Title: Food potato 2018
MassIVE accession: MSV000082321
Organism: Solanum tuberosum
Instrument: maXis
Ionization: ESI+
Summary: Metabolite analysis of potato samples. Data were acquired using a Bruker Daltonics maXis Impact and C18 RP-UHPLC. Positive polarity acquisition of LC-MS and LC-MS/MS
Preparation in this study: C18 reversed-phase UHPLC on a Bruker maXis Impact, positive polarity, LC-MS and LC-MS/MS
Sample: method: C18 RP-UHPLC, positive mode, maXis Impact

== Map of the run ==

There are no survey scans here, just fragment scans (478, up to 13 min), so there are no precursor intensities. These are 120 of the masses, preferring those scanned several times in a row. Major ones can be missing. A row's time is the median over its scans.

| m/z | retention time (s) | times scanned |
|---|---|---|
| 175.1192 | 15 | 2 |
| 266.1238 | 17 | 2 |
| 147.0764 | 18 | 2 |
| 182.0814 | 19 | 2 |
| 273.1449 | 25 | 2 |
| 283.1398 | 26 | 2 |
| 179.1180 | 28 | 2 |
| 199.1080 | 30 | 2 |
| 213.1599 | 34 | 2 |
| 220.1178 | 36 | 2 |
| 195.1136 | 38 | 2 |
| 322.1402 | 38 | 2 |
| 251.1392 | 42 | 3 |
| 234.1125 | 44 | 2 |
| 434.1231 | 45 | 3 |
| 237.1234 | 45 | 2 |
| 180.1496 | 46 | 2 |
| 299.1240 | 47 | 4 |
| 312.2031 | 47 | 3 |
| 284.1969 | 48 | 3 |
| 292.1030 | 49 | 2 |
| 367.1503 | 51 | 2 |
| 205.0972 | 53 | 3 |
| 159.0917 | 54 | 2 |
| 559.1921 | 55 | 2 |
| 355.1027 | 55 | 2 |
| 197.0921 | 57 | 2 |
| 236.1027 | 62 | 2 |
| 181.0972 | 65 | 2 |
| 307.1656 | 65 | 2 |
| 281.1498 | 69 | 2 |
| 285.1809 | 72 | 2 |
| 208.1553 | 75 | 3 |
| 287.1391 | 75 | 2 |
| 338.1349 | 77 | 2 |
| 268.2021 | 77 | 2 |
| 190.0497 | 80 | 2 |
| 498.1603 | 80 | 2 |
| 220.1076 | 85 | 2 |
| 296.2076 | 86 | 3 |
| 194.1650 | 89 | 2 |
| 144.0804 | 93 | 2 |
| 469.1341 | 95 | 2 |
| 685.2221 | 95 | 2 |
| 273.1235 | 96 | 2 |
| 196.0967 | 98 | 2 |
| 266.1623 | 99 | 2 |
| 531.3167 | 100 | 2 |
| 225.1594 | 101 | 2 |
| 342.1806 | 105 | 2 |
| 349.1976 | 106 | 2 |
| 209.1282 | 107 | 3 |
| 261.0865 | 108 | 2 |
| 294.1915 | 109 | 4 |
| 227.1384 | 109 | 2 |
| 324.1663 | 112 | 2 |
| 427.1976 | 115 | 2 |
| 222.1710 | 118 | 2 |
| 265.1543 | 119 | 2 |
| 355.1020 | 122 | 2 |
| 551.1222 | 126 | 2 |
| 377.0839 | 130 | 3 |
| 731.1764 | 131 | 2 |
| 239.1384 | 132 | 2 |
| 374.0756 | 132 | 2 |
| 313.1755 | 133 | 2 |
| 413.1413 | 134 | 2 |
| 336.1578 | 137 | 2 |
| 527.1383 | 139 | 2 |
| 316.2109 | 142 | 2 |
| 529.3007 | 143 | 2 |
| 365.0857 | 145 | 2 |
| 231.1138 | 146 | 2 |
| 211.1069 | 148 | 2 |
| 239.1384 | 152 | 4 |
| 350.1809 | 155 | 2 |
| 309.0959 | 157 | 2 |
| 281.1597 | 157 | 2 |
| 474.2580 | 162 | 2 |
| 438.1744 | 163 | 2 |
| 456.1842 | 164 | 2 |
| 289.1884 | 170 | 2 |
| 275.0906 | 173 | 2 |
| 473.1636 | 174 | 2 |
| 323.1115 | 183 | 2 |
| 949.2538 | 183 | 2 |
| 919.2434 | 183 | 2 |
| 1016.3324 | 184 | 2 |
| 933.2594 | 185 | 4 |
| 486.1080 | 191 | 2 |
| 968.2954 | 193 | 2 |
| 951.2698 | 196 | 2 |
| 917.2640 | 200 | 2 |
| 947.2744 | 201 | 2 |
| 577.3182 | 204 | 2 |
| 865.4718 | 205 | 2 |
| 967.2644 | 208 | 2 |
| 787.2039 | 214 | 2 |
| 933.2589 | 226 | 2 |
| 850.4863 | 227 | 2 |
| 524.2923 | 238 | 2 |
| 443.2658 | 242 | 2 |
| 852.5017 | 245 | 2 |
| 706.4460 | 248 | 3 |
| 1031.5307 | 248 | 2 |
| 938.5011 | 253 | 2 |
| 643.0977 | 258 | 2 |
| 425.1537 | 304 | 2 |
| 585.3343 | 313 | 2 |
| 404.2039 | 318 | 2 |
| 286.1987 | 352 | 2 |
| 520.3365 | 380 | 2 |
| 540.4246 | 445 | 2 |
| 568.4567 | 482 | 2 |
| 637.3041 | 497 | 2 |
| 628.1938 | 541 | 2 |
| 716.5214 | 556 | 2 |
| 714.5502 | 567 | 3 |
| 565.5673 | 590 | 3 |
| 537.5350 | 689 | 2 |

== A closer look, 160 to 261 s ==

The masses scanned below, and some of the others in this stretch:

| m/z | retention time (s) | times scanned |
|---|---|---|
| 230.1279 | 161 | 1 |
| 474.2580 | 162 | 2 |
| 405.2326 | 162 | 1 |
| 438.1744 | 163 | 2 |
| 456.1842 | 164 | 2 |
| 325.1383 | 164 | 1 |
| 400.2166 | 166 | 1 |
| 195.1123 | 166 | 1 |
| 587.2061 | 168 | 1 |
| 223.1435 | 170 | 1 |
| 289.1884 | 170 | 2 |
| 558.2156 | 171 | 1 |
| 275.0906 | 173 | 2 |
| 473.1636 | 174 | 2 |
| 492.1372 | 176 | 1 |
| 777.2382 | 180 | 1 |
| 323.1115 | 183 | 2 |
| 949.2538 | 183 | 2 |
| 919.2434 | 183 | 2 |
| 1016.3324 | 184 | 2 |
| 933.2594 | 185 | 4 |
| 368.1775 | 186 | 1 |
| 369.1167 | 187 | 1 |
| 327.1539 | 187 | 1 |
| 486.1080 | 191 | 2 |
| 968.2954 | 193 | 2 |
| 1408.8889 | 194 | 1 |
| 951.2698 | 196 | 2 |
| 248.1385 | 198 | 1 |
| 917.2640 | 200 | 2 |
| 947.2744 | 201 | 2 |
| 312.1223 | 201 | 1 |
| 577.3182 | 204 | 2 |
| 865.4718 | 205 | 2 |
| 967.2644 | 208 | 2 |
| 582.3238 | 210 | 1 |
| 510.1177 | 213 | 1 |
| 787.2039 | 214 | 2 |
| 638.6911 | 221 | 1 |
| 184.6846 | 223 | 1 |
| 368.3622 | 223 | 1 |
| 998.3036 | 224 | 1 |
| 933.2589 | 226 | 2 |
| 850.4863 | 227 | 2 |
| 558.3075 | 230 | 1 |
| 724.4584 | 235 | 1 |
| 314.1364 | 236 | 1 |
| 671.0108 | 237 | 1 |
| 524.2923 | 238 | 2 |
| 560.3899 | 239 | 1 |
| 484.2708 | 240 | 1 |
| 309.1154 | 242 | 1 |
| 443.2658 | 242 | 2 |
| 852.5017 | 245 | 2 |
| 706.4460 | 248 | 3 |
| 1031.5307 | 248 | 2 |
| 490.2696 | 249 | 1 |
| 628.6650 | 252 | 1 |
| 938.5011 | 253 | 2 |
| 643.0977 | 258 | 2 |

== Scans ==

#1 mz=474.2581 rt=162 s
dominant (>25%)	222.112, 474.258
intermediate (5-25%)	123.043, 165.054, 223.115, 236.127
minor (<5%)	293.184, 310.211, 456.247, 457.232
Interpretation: Likely Di-dihydrocaffeoyl spermidine, O=C(CCc1ccc(O)c(O)c1)NCCCCNCCCNC(=O)CCc1ccc(O)c(O)c1 (C25H35N3O6, [M+H]+). Estimated probability 0.81. Class: Phenols.
Peak formulas, by exact mass: m/z 123.043 C7H7O2+ (piece *Cc1ccc(O)c(O)c1) | m/z 165.054 C9H9O3+ (piece *C(=O)CCc1ccc(O)c(O)c1) | m/z 222.112 C12H16NO3+ (piece *CCCNC(=O)CCc1ccc(O)c(O)c1) | m/z 236.127 C13H18NO3+ (piece *CCCCNC(=O)CCc1ccc(O)c(O)c1) | m/z 293.184 C16H25N2O3+ | m/z 474.258 C25H36N3O6+ precursor
Ranked candidates for C25H35N3O6 [M+H]+: Di-dihydrocaffeoyl spermidine, O=C(CCc1ccc(O)c(O)c1)NCCCCNCCCNC(=O)CCc1ccc(O)c(O)c1 (0.81) | NCCCCN(CCCNC(=O)CCc1ccc(O)c(O)c1)C(=O)CCc1ccc(O)c(O)c1 (0.06) | NCCCNCCCCN(C(=O)CCc1ccc(O)c(O)c1)C(=O)CCc1ccc(O)c(O)c1 (0.03) | NCCCN(CCCCNC(=O)CCc1ccc(O)c(O)c1)C(=O)CCc1ccc(O)c(O)c1 (0.03) | something else (0.07)

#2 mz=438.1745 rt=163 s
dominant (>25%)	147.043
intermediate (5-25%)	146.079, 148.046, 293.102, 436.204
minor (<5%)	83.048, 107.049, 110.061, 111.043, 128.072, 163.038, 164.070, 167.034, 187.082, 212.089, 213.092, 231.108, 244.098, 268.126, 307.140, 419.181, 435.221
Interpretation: Best ion formula, uncertain: C21H28NO9+. Estimated probability 0.79.
Peak formulas, by exact mass: m/z 110.061 C6H8NO+ | m/z 111.043 C6H7O2+ | m/z 147.043 C9H7O2+ | m/z 163.038 C9H7O3+ | m/z 164.070 C9H10NO2+ | m/z 213.092 C14H13O2+ | m/z 293.102 C15H17O6+

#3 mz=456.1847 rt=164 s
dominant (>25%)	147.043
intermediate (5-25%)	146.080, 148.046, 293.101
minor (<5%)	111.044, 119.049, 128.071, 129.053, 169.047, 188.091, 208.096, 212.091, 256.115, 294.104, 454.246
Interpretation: Ion C21H30NO10+, likely [M+H]+ of C21H29NO10; structure open. Estimated probability 0.75.
Peak formulas, by exact mass: m/z 111.044 C6H7O2+ | m/z 146.080 C6H12NO3+ | m/z 147.043 C9H7O2+ | m/z 293.101 C15H17O6+

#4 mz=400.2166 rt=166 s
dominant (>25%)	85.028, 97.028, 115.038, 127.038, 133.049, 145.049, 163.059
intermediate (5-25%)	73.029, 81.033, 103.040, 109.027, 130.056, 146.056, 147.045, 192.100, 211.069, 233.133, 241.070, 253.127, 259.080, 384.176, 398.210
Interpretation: Ion C16H34NO10+, likely [M+NH4]+ of C16H30O10; structure open. Estimated probability 0.95.
Peak formulas, by exact mass: m/z 73.029 C3H5O2+ | m/z 81.033 C5H5O+ | m/z 85.028 C4H5O2+ | m/z 97.028 C5H5O2+ | m/z 103.040 C4H7O3+ | m/z 115.038 C5H7O3+ | m/z 127.038 C6H7O3+ | m/z 133.049 C5H9O4+ | m/z 145.049 C6H9O4+ | m/z 147.045 C9H7O2+ | m/z 163.059 C6H11O5+ | m/z 253.127 C10H21O7+
Ranked candidates for C16H30O10 [M+NH4]+: CC(C)CCOC1OC(COC2OCC(O)C(O)C2O)C(O)C(O)C1O (0.13) | CCCCCOC1OC(COC2OCC(O)C(O)C2O)C(O)C(O)C1O (in silico) (0.07) | something else (0.80)

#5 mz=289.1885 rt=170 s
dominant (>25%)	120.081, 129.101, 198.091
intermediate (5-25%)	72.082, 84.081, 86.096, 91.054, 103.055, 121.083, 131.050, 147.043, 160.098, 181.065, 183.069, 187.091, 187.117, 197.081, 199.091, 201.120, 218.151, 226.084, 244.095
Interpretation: Fragments with one fitting formula: 120.081 C8H10N+, 91.054 C7H7+, 86.096 C5H12N+, 84.081 C5H10N+. Commonly read as 120.081 (phenylalanine immonium), 84.081 (lysine or pipecolate immonium), though other structures fit. No formula scored well. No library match.

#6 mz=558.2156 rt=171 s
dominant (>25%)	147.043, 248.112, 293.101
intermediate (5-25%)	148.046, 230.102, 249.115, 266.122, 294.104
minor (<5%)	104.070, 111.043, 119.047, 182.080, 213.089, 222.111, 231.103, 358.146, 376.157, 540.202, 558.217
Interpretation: Ion formula C25H36NO13+; adduct and structure open. Estimated probability 0.98.
Peak formulas, by exact mass: m/z 147.043 C9H7O2+ | m/z 182.080 C9H12NO3+ | m/z 230.102 C10H16NO5+ | m/z 248.112 C10H18NO6+ | m/z 266.122 C10H20NO7+ | m/z 293.101 C15H17O6+ | m/z 558.217 C25H36NO13+ precursor

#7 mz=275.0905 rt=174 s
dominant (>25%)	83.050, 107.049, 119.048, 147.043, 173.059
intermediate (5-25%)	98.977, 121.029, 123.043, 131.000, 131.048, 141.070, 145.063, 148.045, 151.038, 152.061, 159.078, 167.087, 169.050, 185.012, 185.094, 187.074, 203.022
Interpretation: Ion formula C15H15O5+; adduct and structure open. Estimated probability 0.99.
Peak formulas, by exact mass: m/z 83.050 C5H7O+ | m/z 107.049 C7H7O+ | m/z 119.048 C8H7O+ | m/z 121.029 C7H5O2+ | m/z 123.043 C7H7O2+ | m/z 131.048 C9H7O+ | m/z 141.070 C11H9+ | m/z 147.043 C9H7O2+ | m/z 151.038 C8H7O3+ | m/z 169.050 C8H9O4+ | m/z 173.059 C11H9O2+ | m/z 185.094 C13H13O+ (loss of C2H2O4) | m/z 187.074 C12H11O2+ (loss of C3H4O3)

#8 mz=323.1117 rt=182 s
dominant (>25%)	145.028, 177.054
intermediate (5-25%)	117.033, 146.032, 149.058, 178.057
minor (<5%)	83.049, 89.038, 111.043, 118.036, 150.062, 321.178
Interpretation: Tentatively COc1cc(C=CC(=O)OC2C(C)OC(O)C(O)C2O)ccc1O or a related isomer (C16H20O8, [M+H-H2O]+). Estimated probability 0.52.
Peak formulas, by exact mass: m/z 89.038 C7H5+ | m/z 117.033 C8H5O+ | m/z 145.028 C9H5O2+ | m/z 149.058 C9H9O2+ | m/z 177.054 C10H9O3+
Ranked candidates for C16H20O8 [M+H-H2O]+: COc1cc(C=CC(=O)OC2C(C)OC(O)C(O)C2O)ccc1O (0.40) | COc1cc(C=CC(=O)OC2C(O)C(C)OC(O)C2O)ccc1O (0.06) | COc1cc(C=CC(=O)OC2C(O)OC(C)C(O)C2O)ccc1O (0.06) | something else (0.48)

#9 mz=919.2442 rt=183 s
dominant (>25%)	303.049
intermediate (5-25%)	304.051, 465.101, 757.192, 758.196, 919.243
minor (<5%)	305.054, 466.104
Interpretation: Tentatively Delphinidin-3-coumaroyl rutinoside-5-glucoside, CC1OC(OCC2OC(Oc3cc4c(OC5OC(CO)C(O)C(O)C5O)cc(O)cc4[o+]c3-c3cc(O)c(O)c(O)c3)C(O)C(O)C2O)C(O)C(O)C1OC(=O)C=Cc1ccc(O)cc1 or a related isomer (C42H47O23, [M]+). Estimated probability 0.54.
Peak formulas, by exact mass: m/z 303.049 C15H11O7+ | m/z 465.101 C21H21O12+ | m/z 757.192 C36H37O18+ | m/z 919.243 C42H47O23+ precursor

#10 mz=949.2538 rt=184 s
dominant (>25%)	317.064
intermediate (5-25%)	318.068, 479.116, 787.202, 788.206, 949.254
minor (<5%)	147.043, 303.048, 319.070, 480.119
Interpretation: Tentatively COc1cc(-c2[o+]c3cc(O)cc(OC4OC(CO)C(O)C(O)C4O)c3cc2OC2OC(COC3OC(C)C(OC(=O)C=Cc4ccc(O)c(O)c4)C(O)C3O)C(O)C(O)C2O)cc(O)c1O or a related isomer (C43H49O24, [M]+). Estimated probability 0.53.
Peak formulas, by exact mass: m/z 303.048 C15H11O7+ | m/z 317.064 C16H13O7+ | m/z 479.116 C22H23O12+ | m/z 787.202 C37H39O19+ | m/z 949.254 C43H49O24+ precursor
Ranked candidates for C43H49O24 [M]+: COc1cc(-c2[o+]c3cc(O)cc(OC4OC(CO)C(O)C(O)C4O)c3cc2OC2OC(COC3OC(C)C(OC(=O)C=Cc4ccc(O)c(O)c4)C(O)C3O)C(O)C(O)C2O)cc(O)c1O (0.38) | COc1cc(-c2[o+]c3cc(O)cc(OC4OC(CO)C(O)C(O)C4O)c3cc2OC2OC(COC3OC(C)C(O)C(O)C3O)C(O)C(OC(=O)C=Cc3ccc(O)c(O)c3)C2O)cc(O)c1O (0.06) | something else (0.56)

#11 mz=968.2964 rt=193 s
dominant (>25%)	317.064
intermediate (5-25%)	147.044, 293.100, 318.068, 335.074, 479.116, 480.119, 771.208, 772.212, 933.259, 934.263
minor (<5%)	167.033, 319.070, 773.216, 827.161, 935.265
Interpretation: Best ion formula, uncertain: C43H54NO24+. Estimated probability 0.54.
Peak formulas, by exact mass: m/z 147.044 C9H7O2+ | m/z 293.100 C15H17O6+ | m/z 317.064 C16H13O7+ | m/z 335.074 C16H15O8+ | m/z 479.116 C22H23O12+ | m/z 771.208 C37H39O18+ | m/z 933.259 C43H49O23+ (loss of H2O + NH3)

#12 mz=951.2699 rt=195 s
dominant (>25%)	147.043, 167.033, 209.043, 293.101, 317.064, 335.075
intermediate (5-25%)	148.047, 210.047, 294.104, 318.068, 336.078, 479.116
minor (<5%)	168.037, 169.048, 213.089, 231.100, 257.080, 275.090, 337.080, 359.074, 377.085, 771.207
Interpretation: Ion C43H51O24+, likely [M+H]+ of C43H50O24; structure open. Estimated probability 0.81.
Peak formulas, by exact mass: m/z 147.043 C9H7O2+ | m/z 167.033 C8H7O4+ | m/z 209.043 C10H9O5+ | m/z 275.090 C15H15O5+ | m/z 293.101 C15H17O6+ | m/z 317.064 C16H13O7+ | m/z 335.075 C16H15O8+ | m/z 359.074 C18H15O8+ | m/z 479.116 C22H23O12+

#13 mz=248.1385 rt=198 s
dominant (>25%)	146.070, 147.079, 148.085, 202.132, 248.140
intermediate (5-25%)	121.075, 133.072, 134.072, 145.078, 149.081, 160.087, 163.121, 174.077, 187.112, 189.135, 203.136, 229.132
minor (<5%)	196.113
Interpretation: Ion C13H18N3O2+, likely [M+H]+ of C13H17N3O2; structure open. A better scan would help confirm this. Estimated probability 0.89.
Peak formulas, by exact mass: m/z 121.075 C7H9N2+ | m/z 134.072 C7H8N3+ | m/z 146.070 C8H8N3+ | m/z 147.079 C8H9N3+• | m/z 160.087 C9H10N3+ (loss of C4H8O2) | m/z 248.140 C13H18N3O2+ precursor

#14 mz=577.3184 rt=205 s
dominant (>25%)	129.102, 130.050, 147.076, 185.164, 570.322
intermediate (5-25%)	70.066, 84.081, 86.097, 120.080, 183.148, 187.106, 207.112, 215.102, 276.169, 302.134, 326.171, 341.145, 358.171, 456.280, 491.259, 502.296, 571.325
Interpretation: Fragments with one fitting formula: 130.050 C5H8NO3+, 120.080 C8H10N+, 86.097 C5H12N+, 84.081 C5H10N+, 70.066 C4H8N+. Commonly read as 120.080 (phenylalanine immonium), 86.097 (leucine or isoleucine immonium), 84.081 (lysine or pipecolate immonium), though other structures fit. No formula scored well. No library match.

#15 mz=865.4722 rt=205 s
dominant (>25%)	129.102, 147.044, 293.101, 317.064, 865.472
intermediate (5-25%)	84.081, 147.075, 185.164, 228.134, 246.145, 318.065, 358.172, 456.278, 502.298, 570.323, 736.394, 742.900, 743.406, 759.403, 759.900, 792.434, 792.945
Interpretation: Fragments with one fitting formula: 147.075 C5H11N2O3+, 84.081 C5H10N+. Commonly read as 84.081 (lysine or pipecolate immonium), though other structures fit. No formula scored well. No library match.

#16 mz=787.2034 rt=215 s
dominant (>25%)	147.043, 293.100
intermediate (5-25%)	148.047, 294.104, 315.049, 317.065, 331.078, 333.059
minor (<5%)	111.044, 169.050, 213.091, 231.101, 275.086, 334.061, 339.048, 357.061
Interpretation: Best ion formula, uncertain: C37H39O19+. Estimated probability 0.82.
Peak formulas, by exact mass: m/z 111.044 C6H7O2+ | m/z 147.043 C9H7O2+ | m/z 213.091 C14H13O2+ | m/z 293.100 C15H17O6+ | m/z 315.049 C16H11O7+ | m/z 317.065 C16H13O7+ | m/z 331.078 C17H15O7+ | m/z 333.059 C16H13O8+

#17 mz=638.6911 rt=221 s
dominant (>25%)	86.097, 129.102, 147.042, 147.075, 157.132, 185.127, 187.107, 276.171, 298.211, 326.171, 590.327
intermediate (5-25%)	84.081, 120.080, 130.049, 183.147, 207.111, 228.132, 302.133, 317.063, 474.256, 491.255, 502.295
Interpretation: Fragments with one fitting formula: 147.075 C5H11N2O3+, 130.049 C5H8NO3+, 120.080 C8H10N+, 86.097 C5H12N+, 84.081 C5H10N+. Commonly read as 120.080 (phenylalanine immonium), 86.097 (leucine or isoleucine immonium), 84.081 (lysine or pipecolate immonium), though other structures fit. No formula scored well. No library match.

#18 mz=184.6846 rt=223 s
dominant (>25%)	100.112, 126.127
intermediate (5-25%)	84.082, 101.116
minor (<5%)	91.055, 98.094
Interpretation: No formula scored well. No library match.

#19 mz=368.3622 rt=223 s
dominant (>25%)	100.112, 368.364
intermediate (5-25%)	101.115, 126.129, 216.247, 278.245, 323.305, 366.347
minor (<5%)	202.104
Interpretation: Ion C22H46N3O+, likely [M+H]+ of C22H45N3O; structure open. Estimated probability 0.74.
Peak formulas, by exact mass: m/z 100.112 C6H14N+ | m/z 323.305 C20H39N2O+ (loss of C2H7N) | m/z 368.364 C22H46N3O+ precursor
Ranked candidates for C22H45N3O [M+H]+: C=CCCCCCCCC(=O)N(CCCCN(C)C)CCCCN(C)C (in silico) (0.20) | something else (0.80)

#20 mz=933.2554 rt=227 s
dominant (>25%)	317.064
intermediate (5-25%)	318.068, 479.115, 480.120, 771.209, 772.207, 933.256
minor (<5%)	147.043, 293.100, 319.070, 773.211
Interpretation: Likely Petunidin-3-coumaroyl rutinoside-5-glucoside, COc1cc(-c2[o+]c3cc(O)cc(OC4OC(CO)C(O)C(O)C4O)c3cc2OC2OC(COC3OC(C)C(OC(=O)C=Cc4ccc(O)cc4)C(O)C3O)C(O)C(O)C2O)cc(O)c1O or a close isomer (C43H49O23, [M]+). Estimated probability 0.77. Class: Flavonoids.
Peak formulas, by exact mass: m/z 317.064 C16H13O7+ | m/z 771.209 C37H39O18+ | m/z 933.256 C43H49O23+ precursor

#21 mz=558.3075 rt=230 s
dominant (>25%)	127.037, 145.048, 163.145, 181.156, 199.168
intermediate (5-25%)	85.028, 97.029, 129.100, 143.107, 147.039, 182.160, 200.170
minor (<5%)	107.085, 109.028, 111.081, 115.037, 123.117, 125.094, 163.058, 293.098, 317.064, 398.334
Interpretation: Best ion formula, uncertain: C24H48NO13+. A better scan would help confirm this. Some main peaks are unassigned, so the spectrum may be mixed.

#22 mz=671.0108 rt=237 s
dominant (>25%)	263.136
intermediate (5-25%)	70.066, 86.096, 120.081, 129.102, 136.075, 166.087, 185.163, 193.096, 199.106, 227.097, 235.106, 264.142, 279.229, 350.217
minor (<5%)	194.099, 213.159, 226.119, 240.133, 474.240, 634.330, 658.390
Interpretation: Fragments with one fitting formula: 120.081 C8H10N+, 86.096 C5H12N+. No formula scored well. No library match.

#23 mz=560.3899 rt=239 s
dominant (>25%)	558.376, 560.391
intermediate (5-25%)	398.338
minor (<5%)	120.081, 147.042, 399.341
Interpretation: Best ion formula, uncertain: C33H54NO6+. A better scan would help confirm this.

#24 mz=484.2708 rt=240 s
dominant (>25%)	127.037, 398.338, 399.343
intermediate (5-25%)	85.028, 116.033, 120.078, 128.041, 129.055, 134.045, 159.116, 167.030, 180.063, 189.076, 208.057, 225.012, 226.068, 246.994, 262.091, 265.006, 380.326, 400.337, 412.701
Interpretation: Fragments with one fitting formula: 116.033 C4H6NO3+, 85.028 C4H5O2+. No formula scored well. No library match.

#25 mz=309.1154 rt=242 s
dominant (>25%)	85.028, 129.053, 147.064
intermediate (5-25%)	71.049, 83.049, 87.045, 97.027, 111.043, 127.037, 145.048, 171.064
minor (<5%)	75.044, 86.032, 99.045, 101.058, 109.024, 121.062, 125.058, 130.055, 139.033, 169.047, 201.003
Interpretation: Best ion formula, uncertain: C12H21O9+. A better scan would help confirm this. Estimated probability 0.71.
Peak formulas, by exact mass: m/z 71.049 C4H7O+ | m/z 75.044 C3H7O2+ | m/z 83.049 C5H7O+ | m/z 85.028 C4H5O2+ | m/z 87.045 C4H7O2+ | m/z 99.045 C5H7O2+ | m/z 101.058 C5H9O2+ | m/z 111.043 C6H7O2+ | m/z 127.037 C6H7O3+ | m/z 129.053 C6H9O3+ | m/z 145.048 C6H9O4+ | m/z 147.064 C6H11O4+ | m/z 171.064 C8H11O4+
Ranked candidates for C12H22O10 [M+H-H2O]+: Neohesperidose, CC1OC(OC2C(O)OC(CO)C(O)C2O)C(O)C(O)C1O (0.23) | Robinose, CC1OC(OCC2OC(O)C(O)C(O)C2O)C(O)C(O)C1O (0.08) | beta-Fucp-(1->3)-Glcp, CC1OC(OC2C(O)C(O)OC(CO)C2O)C(O)C(O)C1O (0.04) | something else (0.65)

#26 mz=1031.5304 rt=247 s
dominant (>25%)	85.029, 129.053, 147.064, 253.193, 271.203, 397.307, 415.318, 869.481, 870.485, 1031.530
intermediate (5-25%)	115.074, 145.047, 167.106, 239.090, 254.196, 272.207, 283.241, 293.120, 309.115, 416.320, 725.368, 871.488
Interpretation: Losses from the precursor: C6H10O5 to 869.481. Fragments with one fitting formula: 85.029 C4H5O2+. No formula scored well. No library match.

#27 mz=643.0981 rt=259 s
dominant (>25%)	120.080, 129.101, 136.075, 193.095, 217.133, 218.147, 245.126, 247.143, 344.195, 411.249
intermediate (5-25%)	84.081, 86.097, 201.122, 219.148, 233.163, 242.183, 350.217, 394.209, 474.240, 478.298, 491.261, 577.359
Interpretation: Fragments with one fitting formula: 86.097 C5H12N+, 84.081 C5H10N+. Commonly read as 86.097 (leucine or isoleucine immonium), 84.081 (lysine or pipecolate immonium), though other structures fit. No formula scored well. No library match.

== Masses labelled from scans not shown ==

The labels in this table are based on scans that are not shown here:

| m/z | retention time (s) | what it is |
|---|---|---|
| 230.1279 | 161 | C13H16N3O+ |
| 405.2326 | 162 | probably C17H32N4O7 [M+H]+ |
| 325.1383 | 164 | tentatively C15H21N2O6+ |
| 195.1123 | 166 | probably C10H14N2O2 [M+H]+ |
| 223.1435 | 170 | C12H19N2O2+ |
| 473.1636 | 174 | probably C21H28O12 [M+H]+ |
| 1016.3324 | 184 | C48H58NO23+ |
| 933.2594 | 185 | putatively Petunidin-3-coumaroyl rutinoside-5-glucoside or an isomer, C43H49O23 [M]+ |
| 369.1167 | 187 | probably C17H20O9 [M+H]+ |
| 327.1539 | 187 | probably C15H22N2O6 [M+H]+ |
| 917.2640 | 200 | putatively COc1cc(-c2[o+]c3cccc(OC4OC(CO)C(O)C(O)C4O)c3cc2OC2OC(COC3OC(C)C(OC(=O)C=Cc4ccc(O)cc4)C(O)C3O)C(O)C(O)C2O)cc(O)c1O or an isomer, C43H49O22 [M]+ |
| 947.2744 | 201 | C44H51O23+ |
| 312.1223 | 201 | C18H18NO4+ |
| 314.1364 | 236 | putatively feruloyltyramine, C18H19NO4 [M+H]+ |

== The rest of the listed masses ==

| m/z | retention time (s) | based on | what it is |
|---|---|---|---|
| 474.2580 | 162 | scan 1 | likely Di-dihydrocaffeoyl spermidine, C25H35N3O6 [M+H]+ |
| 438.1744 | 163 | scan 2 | tentatively C21H28NO9+ |
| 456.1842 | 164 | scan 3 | probably C21H29NO10 [M+H]+ |
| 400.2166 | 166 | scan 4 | probably C16H30O10 [M+NH4]+ |
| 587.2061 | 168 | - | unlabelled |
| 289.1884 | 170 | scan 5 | unlabelled |
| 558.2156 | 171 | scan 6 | C25H36NO13+ |
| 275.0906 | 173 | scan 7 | C15H15O5+ |
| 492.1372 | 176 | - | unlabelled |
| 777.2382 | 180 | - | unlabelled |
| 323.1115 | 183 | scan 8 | tentatively COc1cc(C=CC(=O)OC2C(C)OC(O)C(O)C2O)ccc1O or an isomer, C16H20O8 [M+H-H2O]+ |
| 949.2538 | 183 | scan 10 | tentatively COc1cc(-c2[o+]c3cc(O)cc(OC4OC(CO)C(O)C(O)C4O)c3cc2OC2OC(COC3OC(C)C(OC(=O)C=Cc4ccc(O)c(O)c4)C(O)C3O)C(O)C(O)C2O)cc(O)c1O or an isomer, C43H49O24 [M]+ |
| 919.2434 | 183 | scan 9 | tentatively Delphinidin-3-coumaroyl rutinoside-5-glucoside or an isomer, C42H47O23 [M]+ |
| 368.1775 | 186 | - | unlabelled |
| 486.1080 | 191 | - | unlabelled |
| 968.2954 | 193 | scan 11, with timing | probably [M+NH4]+ of the molecule that gives 951.2698 (C43H50O24) |
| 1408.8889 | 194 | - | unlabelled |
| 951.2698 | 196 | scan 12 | probably C43H50O24 [M+H]+ |
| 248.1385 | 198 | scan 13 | probably C13H17N3O2 [M+H]+ |
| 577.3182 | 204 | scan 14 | unlabelled |
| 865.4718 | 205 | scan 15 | unlabelled |
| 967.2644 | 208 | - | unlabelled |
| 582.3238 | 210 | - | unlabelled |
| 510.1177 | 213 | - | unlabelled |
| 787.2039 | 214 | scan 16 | tentatively C37H39O19+ |
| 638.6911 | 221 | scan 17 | unlabelled |
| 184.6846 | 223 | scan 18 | unlabelled |
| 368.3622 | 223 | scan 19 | probably C22H45N3O [M+H]+ |
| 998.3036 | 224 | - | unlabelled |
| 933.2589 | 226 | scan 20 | likely Petunidin-3-coumaroyl rutinoside-5-glucoside or an isomer, C43H49O23 [M]+ |
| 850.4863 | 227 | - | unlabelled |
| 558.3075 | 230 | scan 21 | tentatively C24H48NO13+ (the spectrum may be mixed) |
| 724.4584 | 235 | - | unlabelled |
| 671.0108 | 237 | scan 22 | unlabelled |
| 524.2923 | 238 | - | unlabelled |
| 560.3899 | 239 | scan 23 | tentatively C33H54NO6+ |
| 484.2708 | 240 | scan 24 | unlabelled |
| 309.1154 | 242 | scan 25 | tentatively C12H21O9+ |
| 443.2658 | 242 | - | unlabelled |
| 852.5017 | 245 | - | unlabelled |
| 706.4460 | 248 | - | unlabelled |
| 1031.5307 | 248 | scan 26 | unlabelled |
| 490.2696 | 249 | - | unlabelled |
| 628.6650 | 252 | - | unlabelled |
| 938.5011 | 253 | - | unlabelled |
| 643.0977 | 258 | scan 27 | unlabelled |

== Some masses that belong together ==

- At 196 s, 2 masses probably come from one molecule, C43H50O24: 951.2698 [M+H]+ and 968.2954 [M+NH4]+.